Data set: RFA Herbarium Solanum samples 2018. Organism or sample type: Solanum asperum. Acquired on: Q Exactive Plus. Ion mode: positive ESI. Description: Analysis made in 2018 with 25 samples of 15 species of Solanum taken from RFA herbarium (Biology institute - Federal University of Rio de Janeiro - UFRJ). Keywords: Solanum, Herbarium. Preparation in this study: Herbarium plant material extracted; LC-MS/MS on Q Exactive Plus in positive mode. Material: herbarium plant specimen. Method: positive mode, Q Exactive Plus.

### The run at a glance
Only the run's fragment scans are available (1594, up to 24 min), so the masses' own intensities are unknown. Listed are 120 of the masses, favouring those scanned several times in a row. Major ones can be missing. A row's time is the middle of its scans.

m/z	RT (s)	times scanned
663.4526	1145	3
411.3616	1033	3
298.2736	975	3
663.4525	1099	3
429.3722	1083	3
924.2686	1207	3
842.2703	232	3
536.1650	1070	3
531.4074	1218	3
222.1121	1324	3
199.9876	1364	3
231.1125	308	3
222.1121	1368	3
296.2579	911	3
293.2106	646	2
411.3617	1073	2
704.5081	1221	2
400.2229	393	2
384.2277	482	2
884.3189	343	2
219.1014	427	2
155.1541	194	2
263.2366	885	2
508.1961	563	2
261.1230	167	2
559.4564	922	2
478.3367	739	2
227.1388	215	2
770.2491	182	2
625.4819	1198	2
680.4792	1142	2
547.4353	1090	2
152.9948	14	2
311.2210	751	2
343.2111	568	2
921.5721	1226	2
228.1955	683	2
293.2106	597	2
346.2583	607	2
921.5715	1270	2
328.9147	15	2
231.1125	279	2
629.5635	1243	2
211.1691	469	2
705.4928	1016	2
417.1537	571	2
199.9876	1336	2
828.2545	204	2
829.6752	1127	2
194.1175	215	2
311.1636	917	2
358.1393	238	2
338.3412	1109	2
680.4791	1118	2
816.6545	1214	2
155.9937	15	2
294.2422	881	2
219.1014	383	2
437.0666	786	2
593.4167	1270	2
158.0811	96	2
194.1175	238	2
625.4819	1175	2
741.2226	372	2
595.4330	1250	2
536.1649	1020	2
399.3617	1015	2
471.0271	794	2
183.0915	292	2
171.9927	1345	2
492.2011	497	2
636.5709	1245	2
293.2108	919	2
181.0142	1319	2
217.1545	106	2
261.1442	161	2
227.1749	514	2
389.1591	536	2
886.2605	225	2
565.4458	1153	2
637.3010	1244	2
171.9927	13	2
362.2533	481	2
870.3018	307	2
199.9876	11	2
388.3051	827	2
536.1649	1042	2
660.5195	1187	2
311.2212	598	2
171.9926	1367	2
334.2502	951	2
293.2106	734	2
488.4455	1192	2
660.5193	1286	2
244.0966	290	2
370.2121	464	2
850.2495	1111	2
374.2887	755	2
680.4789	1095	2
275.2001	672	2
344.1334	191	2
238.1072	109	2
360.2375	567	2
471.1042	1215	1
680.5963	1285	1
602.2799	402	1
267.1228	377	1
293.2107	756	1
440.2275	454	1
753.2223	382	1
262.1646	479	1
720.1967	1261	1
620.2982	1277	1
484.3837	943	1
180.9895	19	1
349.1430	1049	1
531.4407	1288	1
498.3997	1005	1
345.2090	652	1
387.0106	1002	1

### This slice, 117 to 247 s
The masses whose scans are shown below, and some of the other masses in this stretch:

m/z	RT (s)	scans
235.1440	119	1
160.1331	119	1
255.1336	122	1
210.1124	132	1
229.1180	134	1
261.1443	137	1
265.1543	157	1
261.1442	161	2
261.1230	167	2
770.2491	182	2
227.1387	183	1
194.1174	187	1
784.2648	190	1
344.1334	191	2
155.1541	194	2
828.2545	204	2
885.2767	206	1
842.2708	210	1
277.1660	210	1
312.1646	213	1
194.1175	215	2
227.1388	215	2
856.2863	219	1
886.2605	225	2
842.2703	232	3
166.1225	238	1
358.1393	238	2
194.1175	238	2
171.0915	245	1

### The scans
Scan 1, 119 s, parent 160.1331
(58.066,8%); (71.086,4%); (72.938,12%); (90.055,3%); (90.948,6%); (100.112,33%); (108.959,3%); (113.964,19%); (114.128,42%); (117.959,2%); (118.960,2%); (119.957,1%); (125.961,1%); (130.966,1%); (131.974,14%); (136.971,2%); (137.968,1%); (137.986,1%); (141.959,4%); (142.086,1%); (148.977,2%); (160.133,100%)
Composition C8H18NO2+; not identified further. (p = 1.00). Likely class: Carboxylic acids and derivatives.
Fragment ions: m/z 58.066 C3H8N+; m/z 71.086 C5H11+; m/z 90.055 C3H8NO2+; m/z 100.112 C6H14N+; m/z 114.128 C7H16N+; m/z 160.133 C8H18NO2+ (precursor)

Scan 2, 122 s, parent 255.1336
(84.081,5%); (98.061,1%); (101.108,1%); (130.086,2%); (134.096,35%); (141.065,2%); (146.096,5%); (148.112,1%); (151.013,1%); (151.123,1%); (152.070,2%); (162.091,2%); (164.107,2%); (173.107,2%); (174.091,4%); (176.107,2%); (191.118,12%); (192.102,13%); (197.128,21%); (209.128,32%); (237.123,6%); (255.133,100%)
Likely formula C12H18N2O4 ([M+H]+, ion C12H19N2O4+). (p = 0.99).
Fragment ions: m/z 84.081 C5H10N+; m/z 130.086 C6H12NO2+; m/z 134.096 C9H12N+; m/z 141.065 C6H9N2O2+; m/z 146.096 C10H12N+; m/z 152.070 C8H10NO2+; m/z 162.091 C10H12NO+; m/z 164.107 C10H14NO+; m/z 173.107 C11H13N2+; m/z 174.091 C11H12NO+; m/z 176.107 C11H14NO+; m/z 191.118 C11H15N2O+; m/z 192.102 C11H14NO2+; m/z 197.128 C10H17N2O2+; m/z 209.128 C11H17N2O2+; m/z 237.123 C12H17N2O3+; m/z 255.133 C12H19N2O4+ (precursor)
Chance of each structure for C12H18N2O4 [M+H]+: pyrraline, NC(CCCCn1c(C=O)ccc1CO)C(=O)O (9%); NC(CCCCn1cccc1C(=O)CO)C(=O)O (in silico) (5%); not listed (86%)

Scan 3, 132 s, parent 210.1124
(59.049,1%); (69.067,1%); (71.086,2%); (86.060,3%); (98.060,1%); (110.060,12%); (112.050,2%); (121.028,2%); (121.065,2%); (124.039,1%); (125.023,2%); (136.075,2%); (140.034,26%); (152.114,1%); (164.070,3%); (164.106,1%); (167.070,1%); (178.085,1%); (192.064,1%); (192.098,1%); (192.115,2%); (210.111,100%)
Likely formula C11H15NO3 ([M+H]+, ion C11H16NO3+). (p = 0.91). Likely class: Pyridines and derivatives.
Fragment ions: m/z 71.086 C5H11+; m/z 86.060 C4H8NO+; m/z 98.060 C5H8NO+; m/z 110.060 C6H8NO+; m/z 121.028 C7H5O2+; m/z 121.065 C8H9O+; m/z 125.023 C6H5O3+; m/z 136.075 C8H10NO+; m/z 140.034 C6H6NO3+; m/z 164.070 C9H10NO2+; m/z 164.106 C10H14NO+; m/z 210.111 C11H16NO3+ (precursor)
Chance of each structure for C11H15NO3 [M+H]+: CC(C)CCOC(=O)c1cccnc1O (in silico) (14%); CCC(C)COC(=O)c1cccnc1O (in silico) (4%); CC(C)C(C)OC(=O)c1cccnc1O (in silico) (3%); not listed (79%)

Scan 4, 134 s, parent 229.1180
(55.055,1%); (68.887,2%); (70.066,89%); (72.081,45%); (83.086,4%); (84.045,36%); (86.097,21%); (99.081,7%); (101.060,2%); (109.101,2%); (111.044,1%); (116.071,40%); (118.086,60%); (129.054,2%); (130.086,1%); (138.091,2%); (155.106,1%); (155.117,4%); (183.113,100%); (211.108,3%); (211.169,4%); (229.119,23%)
Composition C10H17N2O4+; not identified further. (p = 1.00). Likely class: Carboxylic acids and derivatives.
Fragment ions: m/z 70.066 C4H8N+; m/z 72.081 C4H10N+; m/z 83.086 C6H11+; m/z 84.045 C4H6NO+; m/z 86.097 C5H12N+; m/z 99.081 C6H11O+; m/z 116.071 C5H10NO2+; m/z 118.086 C5H12NO2+; m/z 155.117 C8H15N2O+; m/z 183.113 C9H15N2O2+; m/z 229.119 C10H17N2O4+ (precursor)
Chance of each structure for C10H16N2O4 [M+H]+: Pyroglutamylvaline, CC(C)C(NC(=O)C1CCC(=O)N1)C(=O)O (29%); 3-(3,6-dioxo-5-propan-2-ylpiperazin-2-yl)propanoic acid, CC(C)C1NC(=O)C(CCC(=O)O)NC1=O (7%); not listed (64%)

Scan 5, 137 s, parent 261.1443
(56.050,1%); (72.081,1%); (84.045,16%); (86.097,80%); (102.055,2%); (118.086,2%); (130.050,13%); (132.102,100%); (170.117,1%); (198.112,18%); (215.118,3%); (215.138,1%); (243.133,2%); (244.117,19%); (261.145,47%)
[M+H]+ of gamma-Glutamylleucine (C11H20N2O5); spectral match. NC(CCC(O)=NC(CC(C)C)C(=O)O)C(=O)O Regioisomers cannot be ruled out by MS2. Belongs to Carboxylic acids and derivatives.
Fragment ions: m/z 56.050 C3H6N+; m/z 84.045 C4H6NO+; m/z 86.097 C5H12N+; m/z 102.055 C4H8NO2+; m/z 130.050 C5H8NO3+; m/z 132.102 C6H14NO2+; m/z 170.117 C9H16NO2+; m/z 198.112 C10H16NO3+; m/z 243.133 C11H19N2O4+; m/z 244.117 C11H18NO5+; m/z 261.145 C11H21N2O5+ (precursor)

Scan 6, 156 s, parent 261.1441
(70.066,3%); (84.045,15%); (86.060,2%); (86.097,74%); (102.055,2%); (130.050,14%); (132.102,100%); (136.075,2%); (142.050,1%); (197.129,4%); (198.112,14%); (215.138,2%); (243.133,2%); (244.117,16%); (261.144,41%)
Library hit: gamma-Glutamylleucine; C11H20N2O5; [M+H]+; CC(C)CC(N=C(O)CCC(N)C(=O)O)C(=O)O. No standard was run, so an isomer is possible. Class: Carboxylic acids and derivatives.
Fragment ions: m/z 84.045 C4H6NO+; m/z 86.060 C4H8NO+; m/z 86.097 C5H12N+; m/z 102.055 C4H8NO2+; m/z 130.050 C5H8NO3+; m/z 132.102 C6H14NO2+; m/z 142.050 C6H8NO3+; m/z 198.112 C10H16NO3+; m/z 243.133 C11H19N2O4+; m/z 244.117 C11H18NO5+; m/z 261.144 C11H21N2O5+ (precursor)

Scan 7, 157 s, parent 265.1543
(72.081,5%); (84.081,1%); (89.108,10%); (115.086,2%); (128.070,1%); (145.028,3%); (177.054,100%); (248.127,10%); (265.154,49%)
Putatively Feruloylputrescine (C14H20N2O3, [M+H]+): COc1cc(C=CC(=O)NCCCCN)ccc1O. Class: Cinnamic acids and derivatives.
Fragment ions: m/z 72.081 C4H10N+; m/z 89.108 C4H13N2+; m/z 115.086 C5H11N2O+; m/z 145.028 C9H5O2+; m/z 177.054 C10H9O3+ feruloyl acylium; m/z 248.127 C14H18NO3+; m/z 265.154 C14H21N2O3+ (precursor)

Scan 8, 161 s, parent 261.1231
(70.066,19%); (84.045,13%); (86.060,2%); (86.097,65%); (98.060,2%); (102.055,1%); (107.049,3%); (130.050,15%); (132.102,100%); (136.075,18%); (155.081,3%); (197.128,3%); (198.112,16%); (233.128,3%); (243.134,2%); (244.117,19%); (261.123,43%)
Composition C14H17N2O3+; not identified further.

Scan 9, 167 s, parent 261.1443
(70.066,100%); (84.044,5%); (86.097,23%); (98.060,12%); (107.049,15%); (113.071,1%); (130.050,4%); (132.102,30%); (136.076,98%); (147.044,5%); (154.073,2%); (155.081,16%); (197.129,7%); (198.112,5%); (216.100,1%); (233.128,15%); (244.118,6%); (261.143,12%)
Tentatively gamma-Glutamylleucine, CC(C)CC(NC(=O)CCC(N)C(=O)O)C(=O)O or a related isomer (C11H20N2O5, [M+H]+). (p = 0.67). Likely class: Carboxylic acids and derivatives.
Fragment ions: m/z 70.066 C4H8N+; m/z 84.044 C4H6NO+; m/z 86.097 C5H12N+; m/z 98.060 C5H8NO+; m/z 107.049 C7H7O+; m/z 130.050 C5H8NO3+; m/z 132.102 C6H14NO2+; m/z 136.076 C8H10NO+; m/z 147.044 C9H7O2+; m/z 155.081 C7H11N2O2+; m/z 197.129 C10H17N2O2+; m/z 198.112 C10H16NO3+; m/z 244.118 C11H18NO5+; m/z 261.143 C11H21N2O5+ (precursor)
Chance of each structure for C11H20N2O5 [M+H]+: gamma-Glutamylleucine, CC(C)CC(NC(=O)CCC(N)C(=O)O)C(=O)O (22%); gamma-Glu-Ile, CCC(C)C(NC(=O)CCC(N)C(=O)O)C(=O)O (5%); not listed (73%)

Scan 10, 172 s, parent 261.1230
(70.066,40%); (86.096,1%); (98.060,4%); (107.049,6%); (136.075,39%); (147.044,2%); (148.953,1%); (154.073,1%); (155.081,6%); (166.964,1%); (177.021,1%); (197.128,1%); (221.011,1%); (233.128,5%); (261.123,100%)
Neutral formula C14H16N2O3 ([M+H]+); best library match cyclo(tyrosyl-prolyl), SMILES O=C1C(Cc2ccc(O)cc2)N=C(O)C2CCCN12. Compound class: Organic acids and derivatives / Carboxylic acids and derivatives.
Fragment ions: m/z 70.066 C4H8N+ pyrrolinium (proline/pyrrolidine immonium); m/z 98.060 C5H8NO+; m/z 107.049 C7H7O+ hydroxybenzyl; m/z 136.075 C8H10NO+ tyrosine immonium; m/z 147.044 C9H7O2+; m/z 155.081 C7H11N2O2+; m/z 233.128 C13H17N2O2+; m/z 261.123 C14H17N2O3+ (precursor)

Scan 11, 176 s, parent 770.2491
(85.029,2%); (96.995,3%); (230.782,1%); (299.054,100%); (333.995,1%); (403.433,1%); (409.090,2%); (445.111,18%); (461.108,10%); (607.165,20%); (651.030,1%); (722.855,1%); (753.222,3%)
Likely formula C34H40O19 ([M+NH4]+, ion C34H44NO19+). (p = 0.99).
Fragment ions: m/z 299.054 C16H11O6+; m/z 445.111 C22H21O10+; m/z 461.108 C22H21O11+; m/z 607.165 C28H31O15+

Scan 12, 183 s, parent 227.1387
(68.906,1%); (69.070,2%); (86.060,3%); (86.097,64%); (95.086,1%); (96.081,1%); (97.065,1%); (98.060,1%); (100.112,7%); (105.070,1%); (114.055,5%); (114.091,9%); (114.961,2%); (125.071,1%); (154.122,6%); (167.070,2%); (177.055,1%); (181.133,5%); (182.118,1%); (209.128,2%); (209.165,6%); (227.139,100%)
Likely formula C11H18N2O3 ([M+H]+, ion C11H19N2O3+). (p = 0.81). Likely class: Carboxylic acids and derivatives.
Fragment ions: m/z 86.060 C4H8NO+; m/z 86.097 C5H12N+; m/z 100.112 C6H14N+; m/z 114.055 C5H8NO2+; m/z 114.091 C6H12NO+; m/z 154.122 C9H16NO+; m/z 181.133 C10H17N2O+; m/z 227.139 C11H19N2O3+ (precursor)
Chance of each structure for C11H18N2O3 [M+H]+: cyclo(L-Leu-L-4-Hyp), CC(C)CC1NC(=O)C2CC(O)CN2C1=O (15%); CC(C)CC1NC(=O)C2C(O)CCN2C1=O (11%); CCC(C)C1NC(=O)C2CC(O)CN2C1=O (6%); CCC(C)C1NC(=O)C2C(O)CCN2C1=O (4%); CC(C)CC1N=C(O)C2CCC(O)N2C1=O (3%); not listed (61%)

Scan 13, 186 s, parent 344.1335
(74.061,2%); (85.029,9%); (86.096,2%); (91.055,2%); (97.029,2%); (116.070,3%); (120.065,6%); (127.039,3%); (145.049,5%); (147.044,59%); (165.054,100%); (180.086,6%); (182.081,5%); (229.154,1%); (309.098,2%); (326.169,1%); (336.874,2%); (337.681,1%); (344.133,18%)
Likely formula C15H18O8 ([M+NH4]+, ion C15H22NO8+). (p = 0.98). Likely class: Organooxygen compounds.
Fragment ions: m/z 85.029 C4H5O2+; m/z 145.049 C6H9O4+; m/z 147.044 C9H7O2+; m/z 165.054 C9H9O3+; m/z 180.086 C6H14NO5+; m/z 182.081 C9H12NO3+; m/z 344.133 C15H22NO8+ (precursor)

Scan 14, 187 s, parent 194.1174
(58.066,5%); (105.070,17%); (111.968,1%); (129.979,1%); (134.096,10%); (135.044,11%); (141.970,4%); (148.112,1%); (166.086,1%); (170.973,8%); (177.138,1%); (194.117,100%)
Likely formula C11H15NO2 ([M+H]+, ion C11H16NO2+). (p = 0.95).
Fragment ions: m/z 58.066 C3H8N+; m/z 105.070 C8H9+; m/z 134.096 C9H12N+; m/z 135.044 C8H7O2+; m/z 148.112 C10H14N+; m/z 194.117 C11H16NO2+ (precursor)
Chance of each structure for C11H15NO2 [M+H]+: 3-(2-phenylethylamino)propanoic acid, O=C(O)CCNCCc1ccccc1 (34%); not listed (66%)

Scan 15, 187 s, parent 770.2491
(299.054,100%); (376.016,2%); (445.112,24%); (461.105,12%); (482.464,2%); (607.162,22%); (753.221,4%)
Likely formula C34H40O19 ([M+NH4]+, ion C34H44NO19+). (p = 0.99).
Fragment ions: m/z 299.054 C16H11O6+; m/z 445.112 C22H21O10+

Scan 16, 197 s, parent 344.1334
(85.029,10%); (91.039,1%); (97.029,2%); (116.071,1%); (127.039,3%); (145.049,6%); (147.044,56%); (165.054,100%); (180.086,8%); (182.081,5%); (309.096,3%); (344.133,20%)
Likely formula C15H18O8 ([M+NH4]+, ion C15H22NO8+). (p = 0.99). Likely class: Organooxygen compounds.
Fragment ions: m/z 85.029 C4H5O2+; m/z 145.049 C6H9O4+; m/z 147.044 C9H7O2+; m/z 165.054 C9H9O3+; m/z 180.086 C6H14NO5+; m/z 182.081 C9H12NO3+; m/z 344.133 C15H22NO8+ (precursor)

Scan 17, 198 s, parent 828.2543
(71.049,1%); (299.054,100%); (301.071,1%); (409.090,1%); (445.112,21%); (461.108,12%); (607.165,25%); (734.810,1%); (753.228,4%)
Likely formula C36H42O21 ([M+NH4]+, ion C36H46NO21+). (p = 0.86).
Fragment ions: m/z 299.054 C16H11O6+; m/z 445.112 C22H21O10+; m/z 461.108 C22H21O11+; m/z 607.165 C28H31O15+

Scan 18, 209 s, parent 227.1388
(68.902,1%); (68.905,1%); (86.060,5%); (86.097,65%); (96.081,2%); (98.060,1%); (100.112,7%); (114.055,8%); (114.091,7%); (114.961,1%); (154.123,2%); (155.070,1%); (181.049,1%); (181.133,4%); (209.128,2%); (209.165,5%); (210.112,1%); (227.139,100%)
Likely formula C11H18N2O3 ([M+H]+, ion C11H19N2O3+). (p = 0.82). Likely class: Carboxylic acids and derivatives.
Fragment ions: m/z 86.060 C4H8NO+; m/z 86.097 C5H12N+; m/z 100.112 C6H14N+; m/z 114.055 C5H8NO2+; m/z 114.091 C6H12NO+; m/z 181.133 C10H17N2O+; m/z 227.139 C11H19N2O3+ (precursor)
Chance of each structure for C11H18N2O3 [M+H]+: cyclo(L-Leu-L-4-Hyp), CC(C)CC1NC(=O)C2CC(O)CN2C1=O (15%); CC(C)CC1NC(=O)C2C(O)CCN2C1=O (11%); CCC(C)C1NC(=O)C2CC(O)CN2C1=O (6%); CCC(C)C1NC(=O)C2C(O)CCN2C1=O (4%); CC(C)CC1N=C(O)C2CCC(O)N2C1=O (3%); not listed (61%)

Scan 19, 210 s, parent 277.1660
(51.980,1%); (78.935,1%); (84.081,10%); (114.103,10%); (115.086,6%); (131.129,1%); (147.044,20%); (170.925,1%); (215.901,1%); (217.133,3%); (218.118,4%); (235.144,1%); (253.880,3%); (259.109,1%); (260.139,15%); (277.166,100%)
Likely Coumaroyl agmatine, NC(N)=NCCCCNC(=O)C=Cc1ccc(O)cc1 (C14H20N4O2, [M+H]+). (p = 0.81). Likely class: Cinnamic acids and derivatives.
Fragment ions: m/z 84.081 C5H10N+; m/z 114.103 C5H12N3+; m/z 115.086 C5H11N2O+; m/z 131.129 C5H15N4+; m/z 147.044 C9H7O2+ coumaroyl acylium; m/z 217.133 C13H17N2O+; m/z 218.118 C13H16NO2+; m/z 235.144 C13H19N2O2+; m/z 260.139 C14H18N3O2+; m/z 277.166 C14H21N4O2+ (precursor)
Chance of each structure for C14H20N4O2 [M+H]+: Coumaroyl agmatine, NC(N)=NCCCCNC(=O)C=Cc1ccc(O)cc1 (81%); not listed (19%)

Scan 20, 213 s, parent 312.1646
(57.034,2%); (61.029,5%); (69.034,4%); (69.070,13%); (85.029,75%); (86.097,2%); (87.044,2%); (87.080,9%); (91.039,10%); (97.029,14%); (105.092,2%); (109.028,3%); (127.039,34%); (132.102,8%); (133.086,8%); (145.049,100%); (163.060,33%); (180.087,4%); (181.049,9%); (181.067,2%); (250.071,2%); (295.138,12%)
Likely formula C12H22O8 ([M+NH4]+, ion C12H26NO8+). (p = 0.96).
Fragment ions: m/z 61.029 C2H5O2+; m/z 69.070 C5H9+; m/z 85.029 C4H5O2+; m/z 87.080 C5H11O+; m/z 91.039 C3H7O3+; m/z 97.029 C5H5O2+; m/z 127.039 C6H7O3+; m/z 133.086 C6H13O3+; m/z 145.049 C6H9O4+; m/z 163.060 C6H11O5+; m/z 181.049 C9H9O4+; m/z 295.138 C12H23O8+

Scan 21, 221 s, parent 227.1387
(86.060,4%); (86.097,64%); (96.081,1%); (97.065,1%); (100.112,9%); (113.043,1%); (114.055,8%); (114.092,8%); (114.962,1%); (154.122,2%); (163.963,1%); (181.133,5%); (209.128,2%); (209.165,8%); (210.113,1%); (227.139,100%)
Likely formula C11H18N2O3 ([M+H]+, ion C11H19N2O3+). (p = 0.82). Likely class: Carboxylic acids and derivatives.
Fragment ions: m/z 86.060 C4H8NO+; m/z 86.097 C5H12N+; m/z 100.112 C6H14N+; m/z 114.055 C5H8NO2+; m/z 114.092 C6H12NO+; m/z 181.133 C10H17N2O+; m/z 227.139 C11H19N2O3+ (precursor)
Chance of each structure for C11H18N2O3 [M+H]+: cyclo(L-Leu-L-4-Hyp), CC(C)CC1NC(=O)C2CC(O)CN2C1=O (15%); CC(C)CC1NC(=O)C2C(O)CCN2C1=O (11%); CCC(C)C1NC(=O)C2CC(O)CN2C1=O (6%); CCC(C)C1NC(=O)C2C(O)CCN2C1=O (4%); CC(C)CC1N=C(O)C2CCC(O)N2C1=O (3%); not listed (61%)

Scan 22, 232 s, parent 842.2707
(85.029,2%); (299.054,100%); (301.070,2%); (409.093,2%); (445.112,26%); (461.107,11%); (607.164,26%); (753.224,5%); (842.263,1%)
Tentative composition C37H48NO21+. (p = 0.66).
Fragment ions: m/z 299.054 C16H11O6+; m/z 445.112 C22H21O10+; m/z 461.107 C22H21O11+; m/z 607.164 C28H31O15+; m/z 753.224 C34H41O19+; m/z 842.263 C37H48NO21+ (precursor)

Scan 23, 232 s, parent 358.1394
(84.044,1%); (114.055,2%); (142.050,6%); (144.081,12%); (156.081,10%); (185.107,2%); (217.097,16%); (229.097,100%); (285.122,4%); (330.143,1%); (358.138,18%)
Likely formula C18H19N3O5 ([M+H]+, ion C18H20N3O5+). (p = 0.89).
Fragment ions: m/z 142.050 C6H8NO3+; m/z 144.081 C10H10N+; m/z 156.081 C11H10N+; m/z 217.097 C12H13N2O2+; m/z 229.097 C13H13N2O2+; m/z 358.138 C18H20N3O5+ (precursor)

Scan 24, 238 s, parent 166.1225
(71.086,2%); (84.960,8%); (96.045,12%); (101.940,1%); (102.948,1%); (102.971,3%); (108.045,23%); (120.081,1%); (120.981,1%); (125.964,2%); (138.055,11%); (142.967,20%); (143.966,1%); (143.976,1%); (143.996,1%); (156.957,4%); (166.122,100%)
Composition C10H16NO+; not identified further.

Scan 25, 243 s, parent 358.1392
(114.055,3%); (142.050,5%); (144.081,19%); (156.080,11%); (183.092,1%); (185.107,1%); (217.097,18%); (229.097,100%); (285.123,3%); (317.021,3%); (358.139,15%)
Likely formula C18H19N3O5 ([M+H]+, ion C18H20N3O5+). (p = 0.89).
Fragment ions: m/z 142.050 C6H8NO3+; m/z 144.081 C10H10N+; m/z 156.080 C11H10N+; m/z 217.097 C12H13N2O2+; m/z 229.097 C13H13N2O2+; m/z 358.139 C18H20N3O5+ (precursor)

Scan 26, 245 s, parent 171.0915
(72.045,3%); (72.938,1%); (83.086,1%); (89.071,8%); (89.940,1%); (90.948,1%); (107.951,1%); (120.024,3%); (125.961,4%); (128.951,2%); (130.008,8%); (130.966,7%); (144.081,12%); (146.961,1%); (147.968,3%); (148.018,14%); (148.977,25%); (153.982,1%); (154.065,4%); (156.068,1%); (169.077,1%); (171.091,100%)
Tentative composition C11H11N2+. This spectrum alone may not be enough to confirm it.

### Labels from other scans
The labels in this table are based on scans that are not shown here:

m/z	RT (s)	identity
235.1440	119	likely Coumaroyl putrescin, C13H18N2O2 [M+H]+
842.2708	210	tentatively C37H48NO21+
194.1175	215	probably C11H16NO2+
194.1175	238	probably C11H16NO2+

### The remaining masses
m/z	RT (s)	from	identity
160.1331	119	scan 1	C8H18NO2+
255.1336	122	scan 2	probably C12H18N2O4 [M+H]+
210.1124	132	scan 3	probably C11H15NO3 [M+H]+
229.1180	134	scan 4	C10H17N2O4+
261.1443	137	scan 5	putatively gamma-Glutamylleucine or an isomer, C11H20N2O5 [M+H]+
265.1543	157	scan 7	putatively Feruloylputrescine, C14H20N2O3 [M+H]+
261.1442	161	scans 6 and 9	putatively gamma-Glutamylleucine or an isomer, C11H20N2O5 [M+H]+
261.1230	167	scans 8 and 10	putatively cyclo(tyrosyl-prolyl), C14H16N2O3 [M+H]+
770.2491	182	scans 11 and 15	probably C34H40O19 [M+NH4]+
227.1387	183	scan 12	probably C11H18N2O3 [M+H]+
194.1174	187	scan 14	probably C11H15NO2 [M+H]+
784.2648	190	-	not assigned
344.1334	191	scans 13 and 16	probably C15H18O8 [M+NH4]+
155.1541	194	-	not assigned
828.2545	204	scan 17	probably C36H42O21 [M+NH4]+
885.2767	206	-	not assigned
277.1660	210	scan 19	likely Coumaroyl agmatine, C14H20N4O2 [M+H]+
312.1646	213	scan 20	probably C12H22O8 [M+NH4]+
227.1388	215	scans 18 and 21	probably C11H18N2O3 [M+H]+
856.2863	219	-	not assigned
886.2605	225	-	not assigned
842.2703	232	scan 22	tentatively C37H48NO21+
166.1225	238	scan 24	probably C10H16NO+
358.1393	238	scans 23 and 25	probably C18H19N3O5 [M+H]+
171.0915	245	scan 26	tentatively C11H11N2+